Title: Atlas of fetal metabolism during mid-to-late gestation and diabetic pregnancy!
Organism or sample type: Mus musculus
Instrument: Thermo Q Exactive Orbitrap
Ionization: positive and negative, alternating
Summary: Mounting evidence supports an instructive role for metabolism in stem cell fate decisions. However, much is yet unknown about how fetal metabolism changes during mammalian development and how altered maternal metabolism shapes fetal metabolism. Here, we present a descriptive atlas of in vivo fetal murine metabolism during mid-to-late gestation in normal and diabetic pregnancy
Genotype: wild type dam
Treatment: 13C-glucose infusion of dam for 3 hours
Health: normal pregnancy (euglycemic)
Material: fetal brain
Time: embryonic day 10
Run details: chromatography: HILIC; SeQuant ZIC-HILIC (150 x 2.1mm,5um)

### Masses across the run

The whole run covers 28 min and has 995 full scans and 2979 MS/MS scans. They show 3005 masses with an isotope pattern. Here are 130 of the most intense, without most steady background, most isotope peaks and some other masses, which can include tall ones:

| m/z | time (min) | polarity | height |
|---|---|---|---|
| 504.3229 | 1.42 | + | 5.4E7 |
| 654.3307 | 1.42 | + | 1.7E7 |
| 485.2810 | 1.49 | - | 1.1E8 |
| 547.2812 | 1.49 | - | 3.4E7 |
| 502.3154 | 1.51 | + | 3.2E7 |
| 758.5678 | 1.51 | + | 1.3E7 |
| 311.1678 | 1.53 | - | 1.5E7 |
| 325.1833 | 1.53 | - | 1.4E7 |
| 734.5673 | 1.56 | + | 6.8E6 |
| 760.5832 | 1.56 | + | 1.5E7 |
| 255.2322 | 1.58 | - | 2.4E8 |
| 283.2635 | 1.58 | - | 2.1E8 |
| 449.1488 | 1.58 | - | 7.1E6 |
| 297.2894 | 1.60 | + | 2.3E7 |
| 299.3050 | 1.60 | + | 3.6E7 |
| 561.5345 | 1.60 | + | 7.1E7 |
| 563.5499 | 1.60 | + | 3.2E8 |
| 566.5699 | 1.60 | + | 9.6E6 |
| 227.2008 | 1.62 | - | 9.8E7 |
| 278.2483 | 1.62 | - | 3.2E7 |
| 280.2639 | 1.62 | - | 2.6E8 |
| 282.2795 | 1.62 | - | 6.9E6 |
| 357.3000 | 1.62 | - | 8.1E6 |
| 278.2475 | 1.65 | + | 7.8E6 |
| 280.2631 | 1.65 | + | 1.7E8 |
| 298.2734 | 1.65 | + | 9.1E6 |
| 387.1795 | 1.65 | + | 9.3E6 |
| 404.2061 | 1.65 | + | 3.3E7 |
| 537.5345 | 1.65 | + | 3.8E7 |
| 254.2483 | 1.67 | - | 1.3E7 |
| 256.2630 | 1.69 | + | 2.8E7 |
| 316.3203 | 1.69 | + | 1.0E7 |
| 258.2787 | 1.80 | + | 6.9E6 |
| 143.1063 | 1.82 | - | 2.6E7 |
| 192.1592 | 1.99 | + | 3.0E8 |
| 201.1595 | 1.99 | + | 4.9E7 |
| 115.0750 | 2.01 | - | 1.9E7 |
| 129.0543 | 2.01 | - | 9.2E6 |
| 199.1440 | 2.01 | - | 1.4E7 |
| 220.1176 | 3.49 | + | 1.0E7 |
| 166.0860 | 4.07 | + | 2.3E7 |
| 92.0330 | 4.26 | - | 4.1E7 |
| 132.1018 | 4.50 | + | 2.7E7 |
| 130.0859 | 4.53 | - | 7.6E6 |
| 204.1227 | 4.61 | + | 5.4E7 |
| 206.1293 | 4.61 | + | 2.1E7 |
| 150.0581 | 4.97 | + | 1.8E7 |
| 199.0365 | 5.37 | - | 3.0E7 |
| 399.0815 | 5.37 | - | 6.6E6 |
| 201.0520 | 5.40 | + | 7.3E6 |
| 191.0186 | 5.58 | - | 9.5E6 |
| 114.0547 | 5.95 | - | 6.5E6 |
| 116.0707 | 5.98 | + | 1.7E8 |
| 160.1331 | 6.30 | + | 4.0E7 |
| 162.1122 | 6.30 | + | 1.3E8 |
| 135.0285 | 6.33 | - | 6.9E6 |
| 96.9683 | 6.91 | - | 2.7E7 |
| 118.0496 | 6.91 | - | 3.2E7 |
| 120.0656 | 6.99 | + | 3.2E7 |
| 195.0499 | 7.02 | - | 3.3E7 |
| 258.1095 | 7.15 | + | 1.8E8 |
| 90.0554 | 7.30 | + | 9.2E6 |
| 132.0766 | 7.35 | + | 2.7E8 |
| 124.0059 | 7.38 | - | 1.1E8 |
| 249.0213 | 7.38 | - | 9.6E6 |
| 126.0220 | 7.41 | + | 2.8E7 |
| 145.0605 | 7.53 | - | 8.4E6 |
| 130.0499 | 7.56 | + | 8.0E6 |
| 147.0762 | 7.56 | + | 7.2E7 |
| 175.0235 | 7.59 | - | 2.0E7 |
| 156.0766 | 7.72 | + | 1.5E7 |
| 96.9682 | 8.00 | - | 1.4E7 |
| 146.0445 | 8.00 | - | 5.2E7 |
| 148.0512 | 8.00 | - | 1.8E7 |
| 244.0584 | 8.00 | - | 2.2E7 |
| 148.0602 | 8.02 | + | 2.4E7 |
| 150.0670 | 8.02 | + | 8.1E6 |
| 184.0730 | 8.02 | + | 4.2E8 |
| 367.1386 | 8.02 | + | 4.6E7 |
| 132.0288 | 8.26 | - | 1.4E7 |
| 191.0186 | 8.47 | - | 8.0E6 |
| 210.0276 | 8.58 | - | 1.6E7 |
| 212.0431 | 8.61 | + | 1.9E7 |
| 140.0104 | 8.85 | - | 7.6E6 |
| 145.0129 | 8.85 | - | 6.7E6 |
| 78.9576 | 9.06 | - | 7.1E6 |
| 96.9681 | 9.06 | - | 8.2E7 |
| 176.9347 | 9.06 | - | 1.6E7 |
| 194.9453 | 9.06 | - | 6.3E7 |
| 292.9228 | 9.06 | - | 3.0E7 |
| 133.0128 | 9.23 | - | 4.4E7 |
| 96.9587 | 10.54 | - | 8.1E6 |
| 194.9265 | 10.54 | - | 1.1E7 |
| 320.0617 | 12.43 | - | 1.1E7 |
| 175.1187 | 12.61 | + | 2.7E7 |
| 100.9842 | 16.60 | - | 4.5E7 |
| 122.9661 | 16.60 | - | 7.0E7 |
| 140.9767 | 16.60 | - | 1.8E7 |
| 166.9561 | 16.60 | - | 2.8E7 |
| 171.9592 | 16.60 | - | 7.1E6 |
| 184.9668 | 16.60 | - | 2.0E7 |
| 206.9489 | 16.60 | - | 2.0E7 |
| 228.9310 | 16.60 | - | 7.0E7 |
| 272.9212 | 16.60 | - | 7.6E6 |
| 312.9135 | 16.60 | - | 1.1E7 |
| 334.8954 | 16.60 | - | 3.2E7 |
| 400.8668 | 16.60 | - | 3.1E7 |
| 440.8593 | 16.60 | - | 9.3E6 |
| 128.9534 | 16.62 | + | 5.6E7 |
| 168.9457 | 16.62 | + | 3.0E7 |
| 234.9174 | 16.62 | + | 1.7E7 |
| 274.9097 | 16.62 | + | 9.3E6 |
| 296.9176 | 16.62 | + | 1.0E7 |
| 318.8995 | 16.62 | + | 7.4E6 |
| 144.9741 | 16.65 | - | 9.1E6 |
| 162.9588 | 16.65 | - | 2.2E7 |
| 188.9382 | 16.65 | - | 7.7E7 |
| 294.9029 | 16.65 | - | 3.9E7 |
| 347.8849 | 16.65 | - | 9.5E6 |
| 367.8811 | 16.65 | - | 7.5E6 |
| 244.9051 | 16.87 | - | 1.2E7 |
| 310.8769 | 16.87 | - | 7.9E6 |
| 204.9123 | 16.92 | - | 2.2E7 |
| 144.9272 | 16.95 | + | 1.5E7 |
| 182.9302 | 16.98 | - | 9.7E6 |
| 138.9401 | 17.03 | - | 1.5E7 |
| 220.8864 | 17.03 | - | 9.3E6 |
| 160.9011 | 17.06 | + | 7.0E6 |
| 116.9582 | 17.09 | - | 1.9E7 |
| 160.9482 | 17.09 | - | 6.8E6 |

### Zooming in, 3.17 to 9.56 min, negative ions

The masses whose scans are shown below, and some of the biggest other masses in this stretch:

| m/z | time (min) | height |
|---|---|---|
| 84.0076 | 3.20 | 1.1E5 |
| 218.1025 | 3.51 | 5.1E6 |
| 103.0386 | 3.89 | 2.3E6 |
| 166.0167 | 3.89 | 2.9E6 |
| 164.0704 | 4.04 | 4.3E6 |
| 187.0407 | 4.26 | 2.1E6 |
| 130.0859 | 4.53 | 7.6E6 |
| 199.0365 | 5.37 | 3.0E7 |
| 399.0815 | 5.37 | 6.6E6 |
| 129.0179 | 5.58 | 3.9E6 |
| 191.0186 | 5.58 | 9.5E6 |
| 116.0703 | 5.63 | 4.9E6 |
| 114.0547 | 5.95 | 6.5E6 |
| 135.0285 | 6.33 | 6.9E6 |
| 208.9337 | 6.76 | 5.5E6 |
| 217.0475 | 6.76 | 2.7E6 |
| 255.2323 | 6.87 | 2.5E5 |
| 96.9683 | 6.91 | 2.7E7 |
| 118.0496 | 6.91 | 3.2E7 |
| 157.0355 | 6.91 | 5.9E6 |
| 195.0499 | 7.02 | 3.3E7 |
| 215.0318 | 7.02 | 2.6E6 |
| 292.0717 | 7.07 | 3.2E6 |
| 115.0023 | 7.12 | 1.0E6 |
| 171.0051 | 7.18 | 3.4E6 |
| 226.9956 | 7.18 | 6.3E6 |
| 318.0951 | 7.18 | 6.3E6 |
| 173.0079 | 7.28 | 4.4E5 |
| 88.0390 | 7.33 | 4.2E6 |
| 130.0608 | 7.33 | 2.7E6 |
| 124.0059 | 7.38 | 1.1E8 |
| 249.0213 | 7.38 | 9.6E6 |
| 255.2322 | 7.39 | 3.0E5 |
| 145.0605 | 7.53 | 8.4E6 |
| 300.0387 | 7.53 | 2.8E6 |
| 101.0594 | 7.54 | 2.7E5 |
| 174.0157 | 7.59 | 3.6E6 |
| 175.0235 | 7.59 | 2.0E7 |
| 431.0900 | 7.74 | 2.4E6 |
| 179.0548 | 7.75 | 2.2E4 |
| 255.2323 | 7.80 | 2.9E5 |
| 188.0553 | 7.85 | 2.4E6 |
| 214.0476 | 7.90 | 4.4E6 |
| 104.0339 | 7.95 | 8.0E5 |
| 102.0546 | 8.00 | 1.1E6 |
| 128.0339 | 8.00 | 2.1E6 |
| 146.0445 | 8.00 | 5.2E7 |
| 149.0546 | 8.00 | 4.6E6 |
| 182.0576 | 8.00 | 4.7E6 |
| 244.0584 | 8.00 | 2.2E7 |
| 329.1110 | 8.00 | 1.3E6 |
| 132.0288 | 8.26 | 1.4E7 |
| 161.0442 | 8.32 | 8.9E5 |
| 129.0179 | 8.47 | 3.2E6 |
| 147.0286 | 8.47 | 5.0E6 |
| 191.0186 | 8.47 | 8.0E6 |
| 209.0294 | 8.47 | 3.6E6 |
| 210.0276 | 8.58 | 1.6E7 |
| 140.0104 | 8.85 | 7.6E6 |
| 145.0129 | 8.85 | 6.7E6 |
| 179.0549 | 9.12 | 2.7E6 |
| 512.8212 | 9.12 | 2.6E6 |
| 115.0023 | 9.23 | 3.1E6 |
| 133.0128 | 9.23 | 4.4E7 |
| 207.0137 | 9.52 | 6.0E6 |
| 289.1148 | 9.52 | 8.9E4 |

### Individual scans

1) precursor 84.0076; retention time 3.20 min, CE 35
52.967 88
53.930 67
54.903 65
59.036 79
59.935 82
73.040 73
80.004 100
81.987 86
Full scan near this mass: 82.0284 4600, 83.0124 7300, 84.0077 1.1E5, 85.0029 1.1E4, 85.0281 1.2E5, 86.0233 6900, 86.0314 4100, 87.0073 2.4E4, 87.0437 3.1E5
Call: Reads as inorganic or metal-containing ion.

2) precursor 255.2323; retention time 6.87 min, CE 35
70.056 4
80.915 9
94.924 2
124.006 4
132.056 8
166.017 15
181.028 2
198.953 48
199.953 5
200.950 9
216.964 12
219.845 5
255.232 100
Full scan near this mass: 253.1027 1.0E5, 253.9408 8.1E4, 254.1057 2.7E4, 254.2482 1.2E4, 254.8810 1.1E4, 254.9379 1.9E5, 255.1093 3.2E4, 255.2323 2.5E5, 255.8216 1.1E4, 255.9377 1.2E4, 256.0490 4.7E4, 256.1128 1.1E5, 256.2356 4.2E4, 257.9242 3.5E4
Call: Ion C16H31O2-, likely [M-H]- of C16H32O2; structure open. The spectrum may be mixed.

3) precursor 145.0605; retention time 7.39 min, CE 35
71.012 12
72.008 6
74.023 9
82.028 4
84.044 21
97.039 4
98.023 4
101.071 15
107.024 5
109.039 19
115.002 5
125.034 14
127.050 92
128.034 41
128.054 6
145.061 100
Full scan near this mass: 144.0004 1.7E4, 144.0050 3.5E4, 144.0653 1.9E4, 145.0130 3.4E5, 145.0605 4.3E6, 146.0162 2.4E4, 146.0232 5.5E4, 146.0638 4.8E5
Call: Losses from the precursor: NH3 to 128.034, H2O to 127.050, 2 H2O to 109.039, CO2 to 101.071.

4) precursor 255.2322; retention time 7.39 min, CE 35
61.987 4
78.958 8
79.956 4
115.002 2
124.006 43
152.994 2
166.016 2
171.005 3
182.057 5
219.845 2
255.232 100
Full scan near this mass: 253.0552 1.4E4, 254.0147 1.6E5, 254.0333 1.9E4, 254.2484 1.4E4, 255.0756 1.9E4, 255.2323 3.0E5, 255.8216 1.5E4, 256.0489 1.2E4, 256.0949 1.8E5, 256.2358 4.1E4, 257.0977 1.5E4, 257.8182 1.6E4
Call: Tentative composition C16H31O2-.

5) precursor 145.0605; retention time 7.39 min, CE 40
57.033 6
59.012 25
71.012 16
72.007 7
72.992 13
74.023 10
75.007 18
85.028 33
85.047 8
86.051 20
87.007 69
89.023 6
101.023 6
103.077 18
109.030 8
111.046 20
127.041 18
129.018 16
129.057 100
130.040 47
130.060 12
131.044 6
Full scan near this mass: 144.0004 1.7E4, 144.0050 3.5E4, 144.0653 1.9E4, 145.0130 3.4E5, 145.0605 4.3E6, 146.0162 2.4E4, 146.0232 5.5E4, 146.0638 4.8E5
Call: No annotation.

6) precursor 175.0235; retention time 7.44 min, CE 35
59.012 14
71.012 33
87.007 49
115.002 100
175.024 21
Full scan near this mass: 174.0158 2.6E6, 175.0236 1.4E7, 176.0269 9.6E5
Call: Tentative composition C6H7O6-. The call may need more than this one scan.

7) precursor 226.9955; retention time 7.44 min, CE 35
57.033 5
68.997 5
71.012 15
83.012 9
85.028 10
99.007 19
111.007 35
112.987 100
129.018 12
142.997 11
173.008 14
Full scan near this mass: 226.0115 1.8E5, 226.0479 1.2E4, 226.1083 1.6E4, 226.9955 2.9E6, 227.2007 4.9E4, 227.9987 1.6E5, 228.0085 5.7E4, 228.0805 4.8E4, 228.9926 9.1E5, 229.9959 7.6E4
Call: Tentative composition C6H8ClO7-. Another ion of the same compound would help confirm this.

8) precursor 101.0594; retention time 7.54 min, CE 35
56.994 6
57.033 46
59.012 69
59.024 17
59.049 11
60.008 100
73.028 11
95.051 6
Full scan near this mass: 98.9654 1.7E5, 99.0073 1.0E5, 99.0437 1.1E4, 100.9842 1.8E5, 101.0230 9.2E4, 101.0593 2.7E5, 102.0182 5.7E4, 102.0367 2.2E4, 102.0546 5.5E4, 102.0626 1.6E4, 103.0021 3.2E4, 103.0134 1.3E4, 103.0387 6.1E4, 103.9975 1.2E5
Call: Losses from the precursor: C3H6 to 59.012. The spectrum may be mixed.

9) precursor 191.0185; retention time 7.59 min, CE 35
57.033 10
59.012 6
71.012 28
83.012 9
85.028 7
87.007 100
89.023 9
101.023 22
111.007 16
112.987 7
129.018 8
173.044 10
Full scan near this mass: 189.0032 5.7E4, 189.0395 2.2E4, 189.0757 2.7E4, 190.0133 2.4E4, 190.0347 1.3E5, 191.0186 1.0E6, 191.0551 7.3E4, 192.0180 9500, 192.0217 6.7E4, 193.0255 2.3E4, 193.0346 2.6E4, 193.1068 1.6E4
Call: Composition C6H7O7-; not identified further.

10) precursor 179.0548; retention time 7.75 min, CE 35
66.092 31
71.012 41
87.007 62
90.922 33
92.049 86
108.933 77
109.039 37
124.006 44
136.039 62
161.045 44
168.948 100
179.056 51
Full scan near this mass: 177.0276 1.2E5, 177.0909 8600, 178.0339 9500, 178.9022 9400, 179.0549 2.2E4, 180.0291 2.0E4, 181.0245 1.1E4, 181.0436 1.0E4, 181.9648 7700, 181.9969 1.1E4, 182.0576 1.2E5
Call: Composition C6H11O6-; not identified further. This scan alone may not settle the call. Much of the strong signal is not assigned to this ion.

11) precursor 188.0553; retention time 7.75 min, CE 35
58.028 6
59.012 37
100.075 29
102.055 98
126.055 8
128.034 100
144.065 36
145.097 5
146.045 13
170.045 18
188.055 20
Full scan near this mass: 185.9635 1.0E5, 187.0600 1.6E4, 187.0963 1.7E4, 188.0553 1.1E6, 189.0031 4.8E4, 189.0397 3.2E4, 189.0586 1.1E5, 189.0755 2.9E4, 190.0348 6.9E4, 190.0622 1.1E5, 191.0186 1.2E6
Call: Composition C7H10NO5-; not identified further. This scan alone may not settle the call.

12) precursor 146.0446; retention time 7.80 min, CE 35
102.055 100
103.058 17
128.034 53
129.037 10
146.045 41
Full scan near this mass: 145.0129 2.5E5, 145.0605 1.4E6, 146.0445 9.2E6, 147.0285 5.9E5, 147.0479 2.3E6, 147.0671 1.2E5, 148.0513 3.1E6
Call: Losses from the precursor: H2O to 128.034, CO2 to 102.055.

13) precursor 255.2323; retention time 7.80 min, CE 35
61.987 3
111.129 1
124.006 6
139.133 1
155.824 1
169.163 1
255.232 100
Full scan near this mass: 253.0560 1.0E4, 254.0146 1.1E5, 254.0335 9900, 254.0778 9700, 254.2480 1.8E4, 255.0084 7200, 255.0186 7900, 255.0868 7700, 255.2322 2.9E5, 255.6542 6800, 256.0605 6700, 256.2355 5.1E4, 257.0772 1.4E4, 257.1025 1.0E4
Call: Tentative composition C16H31O2-.

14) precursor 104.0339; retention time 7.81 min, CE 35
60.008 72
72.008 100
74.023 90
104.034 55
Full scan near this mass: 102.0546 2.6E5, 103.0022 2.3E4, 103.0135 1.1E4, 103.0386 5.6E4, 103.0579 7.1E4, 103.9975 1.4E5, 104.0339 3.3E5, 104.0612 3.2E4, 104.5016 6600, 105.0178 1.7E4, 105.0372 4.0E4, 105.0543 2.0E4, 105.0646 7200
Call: Losses from the precursor: CH2O to 74.023, CH4O to 72.008.

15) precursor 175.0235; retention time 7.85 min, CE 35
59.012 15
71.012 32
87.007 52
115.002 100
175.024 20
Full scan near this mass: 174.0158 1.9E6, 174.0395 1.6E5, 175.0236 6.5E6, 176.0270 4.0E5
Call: Tentative composition C6H7O6-. This scan alone may not settle the call.

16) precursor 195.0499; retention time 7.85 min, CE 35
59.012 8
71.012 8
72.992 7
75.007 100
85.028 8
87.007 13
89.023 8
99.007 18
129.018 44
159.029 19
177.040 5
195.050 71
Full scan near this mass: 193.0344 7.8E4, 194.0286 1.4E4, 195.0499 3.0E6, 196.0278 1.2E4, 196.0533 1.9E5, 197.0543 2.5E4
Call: Composition C6H11O7-; not identified further. This scan alone may not settle the call.

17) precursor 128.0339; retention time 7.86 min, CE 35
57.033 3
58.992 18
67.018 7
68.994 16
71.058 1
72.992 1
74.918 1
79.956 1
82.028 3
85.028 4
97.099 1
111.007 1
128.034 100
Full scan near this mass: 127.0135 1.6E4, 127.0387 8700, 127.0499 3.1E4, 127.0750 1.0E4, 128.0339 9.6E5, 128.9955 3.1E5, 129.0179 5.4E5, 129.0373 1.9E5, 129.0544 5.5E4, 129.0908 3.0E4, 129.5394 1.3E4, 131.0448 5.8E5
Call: Losses from the precursor: HNCO to 85.028, CH2O2 to 82.028.

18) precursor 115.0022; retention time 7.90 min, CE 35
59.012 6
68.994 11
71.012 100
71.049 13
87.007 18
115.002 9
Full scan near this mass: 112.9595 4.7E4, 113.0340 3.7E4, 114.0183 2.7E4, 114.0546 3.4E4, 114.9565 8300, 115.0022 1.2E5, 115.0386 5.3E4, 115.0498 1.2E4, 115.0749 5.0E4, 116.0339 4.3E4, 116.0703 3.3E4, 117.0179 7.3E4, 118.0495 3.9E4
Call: Losses from the precursor: CO2 to 71.012. The spectrum may be mixed.

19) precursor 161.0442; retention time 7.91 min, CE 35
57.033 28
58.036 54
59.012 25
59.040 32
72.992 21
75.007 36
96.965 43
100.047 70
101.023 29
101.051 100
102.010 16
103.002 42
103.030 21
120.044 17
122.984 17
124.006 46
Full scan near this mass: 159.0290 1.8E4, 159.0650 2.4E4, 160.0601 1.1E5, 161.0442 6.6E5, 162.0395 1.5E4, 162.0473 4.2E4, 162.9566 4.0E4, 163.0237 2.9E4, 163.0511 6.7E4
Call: Composition C6H9O5-; not identified further. This scan alone may not settle the call. Much of the strong signal is not assigned to this ion.

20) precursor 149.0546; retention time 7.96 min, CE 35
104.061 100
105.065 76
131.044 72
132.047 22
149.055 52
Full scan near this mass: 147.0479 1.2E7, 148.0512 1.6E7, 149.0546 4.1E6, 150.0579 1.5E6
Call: Losses from the precursor: H2O to 131.044, CO2 to 105.065.

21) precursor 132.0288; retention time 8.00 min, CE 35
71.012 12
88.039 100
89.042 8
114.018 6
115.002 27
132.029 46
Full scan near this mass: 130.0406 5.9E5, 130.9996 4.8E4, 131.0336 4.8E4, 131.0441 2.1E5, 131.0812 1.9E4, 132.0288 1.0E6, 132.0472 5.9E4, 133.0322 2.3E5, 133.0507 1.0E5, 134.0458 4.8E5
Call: Losses from the precursor: NH3 to 115.002, CO2 to 88.039.

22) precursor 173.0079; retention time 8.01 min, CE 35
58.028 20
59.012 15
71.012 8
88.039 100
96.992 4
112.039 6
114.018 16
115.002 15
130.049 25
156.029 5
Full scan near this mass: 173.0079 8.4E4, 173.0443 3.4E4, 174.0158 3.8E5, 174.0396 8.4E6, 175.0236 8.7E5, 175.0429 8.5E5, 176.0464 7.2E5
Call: Composition C6H5O6-; not identified further. This scan alone may not settle the call. Much of the strong signal is not assigned to this ion.

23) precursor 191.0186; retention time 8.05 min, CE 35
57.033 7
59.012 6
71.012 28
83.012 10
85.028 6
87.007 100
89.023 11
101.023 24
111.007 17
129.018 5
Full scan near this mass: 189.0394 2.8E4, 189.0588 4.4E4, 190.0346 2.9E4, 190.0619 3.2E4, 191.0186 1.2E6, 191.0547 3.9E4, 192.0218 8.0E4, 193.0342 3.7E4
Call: Composition C6H7O7-; not identified further.

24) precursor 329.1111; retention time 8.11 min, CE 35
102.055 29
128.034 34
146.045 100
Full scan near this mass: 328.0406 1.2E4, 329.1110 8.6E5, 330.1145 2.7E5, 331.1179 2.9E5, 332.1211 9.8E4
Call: Formula candidates: C12H17N4O7-, score 0.08.

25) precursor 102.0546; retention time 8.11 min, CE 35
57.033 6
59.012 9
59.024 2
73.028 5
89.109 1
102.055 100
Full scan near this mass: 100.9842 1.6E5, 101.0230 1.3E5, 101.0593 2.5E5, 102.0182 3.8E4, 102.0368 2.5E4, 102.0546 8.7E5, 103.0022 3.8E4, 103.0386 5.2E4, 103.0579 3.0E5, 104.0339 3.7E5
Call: Losses from the precursor: CH3NO to 57.033.

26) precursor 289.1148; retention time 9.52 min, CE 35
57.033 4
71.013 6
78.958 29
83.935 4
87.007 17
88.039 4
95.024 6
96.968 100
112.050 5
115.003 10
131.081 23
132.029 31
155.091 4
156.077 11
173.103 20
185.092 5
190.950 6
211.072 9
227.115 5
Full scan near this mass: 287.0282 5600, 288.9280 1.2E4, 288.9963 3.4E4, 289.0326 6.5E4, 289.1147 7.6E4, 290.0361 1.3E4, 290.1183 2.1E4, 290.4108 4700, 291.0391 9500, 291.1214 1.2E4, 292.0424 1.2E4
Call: Tentative composition C10H17N4O6-. Much of the strong signal is not assigned to this ion. The spectrum may be mixed.

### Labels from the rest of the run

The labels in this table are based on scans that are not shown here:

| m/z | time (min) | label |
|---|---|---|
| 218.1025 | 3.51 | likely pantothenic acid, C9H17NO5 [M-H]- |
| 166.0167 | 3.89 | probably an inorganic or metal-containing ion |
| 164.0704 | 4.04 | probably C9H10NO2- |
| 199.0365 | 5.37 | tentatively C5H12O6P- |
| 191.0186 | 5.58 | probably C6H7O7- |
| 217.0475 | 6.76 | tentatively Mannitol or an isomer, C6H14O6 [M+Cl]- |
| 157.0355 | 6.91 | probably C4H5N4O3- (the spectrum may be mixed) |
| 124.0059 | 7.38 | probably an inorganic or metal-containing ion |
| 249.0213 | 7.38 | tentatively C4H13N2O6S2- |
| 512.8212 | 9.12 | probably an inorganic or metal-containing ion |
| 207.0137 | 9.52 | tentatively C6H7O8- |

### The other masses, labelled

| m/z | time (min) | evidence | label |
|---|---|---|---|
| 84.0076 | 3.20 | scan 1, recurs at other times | probably an inorganic or metal-containing ion (perhaps background, or a peak's tail) |
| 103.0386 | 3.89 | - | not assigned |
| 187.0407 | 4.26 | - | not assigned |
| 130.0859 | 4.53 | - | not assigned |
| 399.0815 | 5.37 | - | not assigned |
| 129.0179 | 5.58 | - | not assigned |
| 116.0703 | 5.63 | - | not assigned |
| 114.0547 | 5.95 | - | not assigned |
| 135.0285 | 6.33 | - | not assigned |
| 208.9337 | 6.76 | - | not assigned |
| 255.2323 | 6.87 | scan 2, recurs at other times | probably C16H32O2 [M-H]- (the spectrum may be mixed) (perhaps background, or a peak's tail) |
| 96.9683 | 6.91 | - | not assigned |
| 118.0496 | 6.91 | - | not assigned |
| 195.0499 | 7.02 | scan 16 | probably C6H11O7- |
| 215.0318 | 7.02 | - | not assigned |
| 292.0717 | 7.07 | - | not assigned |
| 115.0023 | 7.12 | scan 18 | not assigned |
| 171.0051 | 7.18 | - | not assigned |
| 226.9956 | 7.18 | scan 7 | tentatively C6H8ClO7- |
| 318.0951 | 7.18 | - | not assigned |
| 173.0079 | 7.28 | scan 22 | probably C6H5O6- (the spectrum may be mixed) |
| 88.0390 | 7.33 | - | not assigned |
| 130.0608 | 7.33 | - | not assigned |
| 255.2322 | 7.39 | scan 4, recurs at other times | tentatively C16H31O2- (perhaps background, or a peak's tail) |
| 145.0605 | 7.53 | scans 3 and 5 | not assigned |
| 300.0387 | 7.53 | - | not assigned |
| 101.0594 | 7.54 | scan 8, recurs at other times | not assigned (perhaps background, or a peak's tail) |
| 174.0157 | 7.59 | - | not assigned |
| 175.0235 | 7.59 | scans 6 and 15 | tentatively C6H7O6- |
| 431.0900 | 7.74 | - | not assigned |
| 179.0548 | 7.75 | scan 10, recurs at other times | probably C6H11O6- (the spectrum may be mixed) (perhaps background, or a peak's tail) |
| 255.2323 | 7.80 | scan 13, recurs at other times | tentatively C16H31O2- (perhaps background, or a peak's tail) |
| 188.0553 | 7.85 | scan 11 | probably C7H10NO5- |
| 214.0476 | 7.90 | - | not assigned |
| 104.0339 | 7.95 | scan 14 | not assigned |
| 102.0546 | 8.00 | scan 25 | not assigned |
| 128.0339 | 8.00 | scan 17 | not assigned |
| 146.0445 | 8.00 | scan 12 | not assigned |
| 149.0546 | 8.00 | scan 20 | not assigned |
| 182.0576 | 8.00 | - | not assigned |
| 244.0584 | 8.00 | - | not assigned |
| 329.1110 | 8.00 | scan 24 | not assigned |
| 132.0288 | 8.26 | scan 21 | not assigned |
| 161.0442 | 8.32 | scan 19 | probably C6H9O5- (the spectrum may be mixed) |
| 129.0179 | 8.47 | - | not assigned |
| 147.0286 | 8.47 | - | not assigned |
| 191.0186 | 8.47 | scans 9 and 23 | probably C6H7O7- |
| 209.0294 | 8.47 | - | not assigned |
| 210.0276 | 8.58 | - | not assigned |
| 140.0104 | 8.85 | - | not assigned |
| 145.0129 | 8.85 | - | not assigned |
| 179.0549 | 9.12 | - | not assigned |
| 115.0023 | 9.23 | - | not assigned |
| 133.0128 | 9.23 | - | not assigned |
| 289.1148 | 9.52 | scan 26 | tentatively C10H17N4O6- (the spectrum may be mixed) |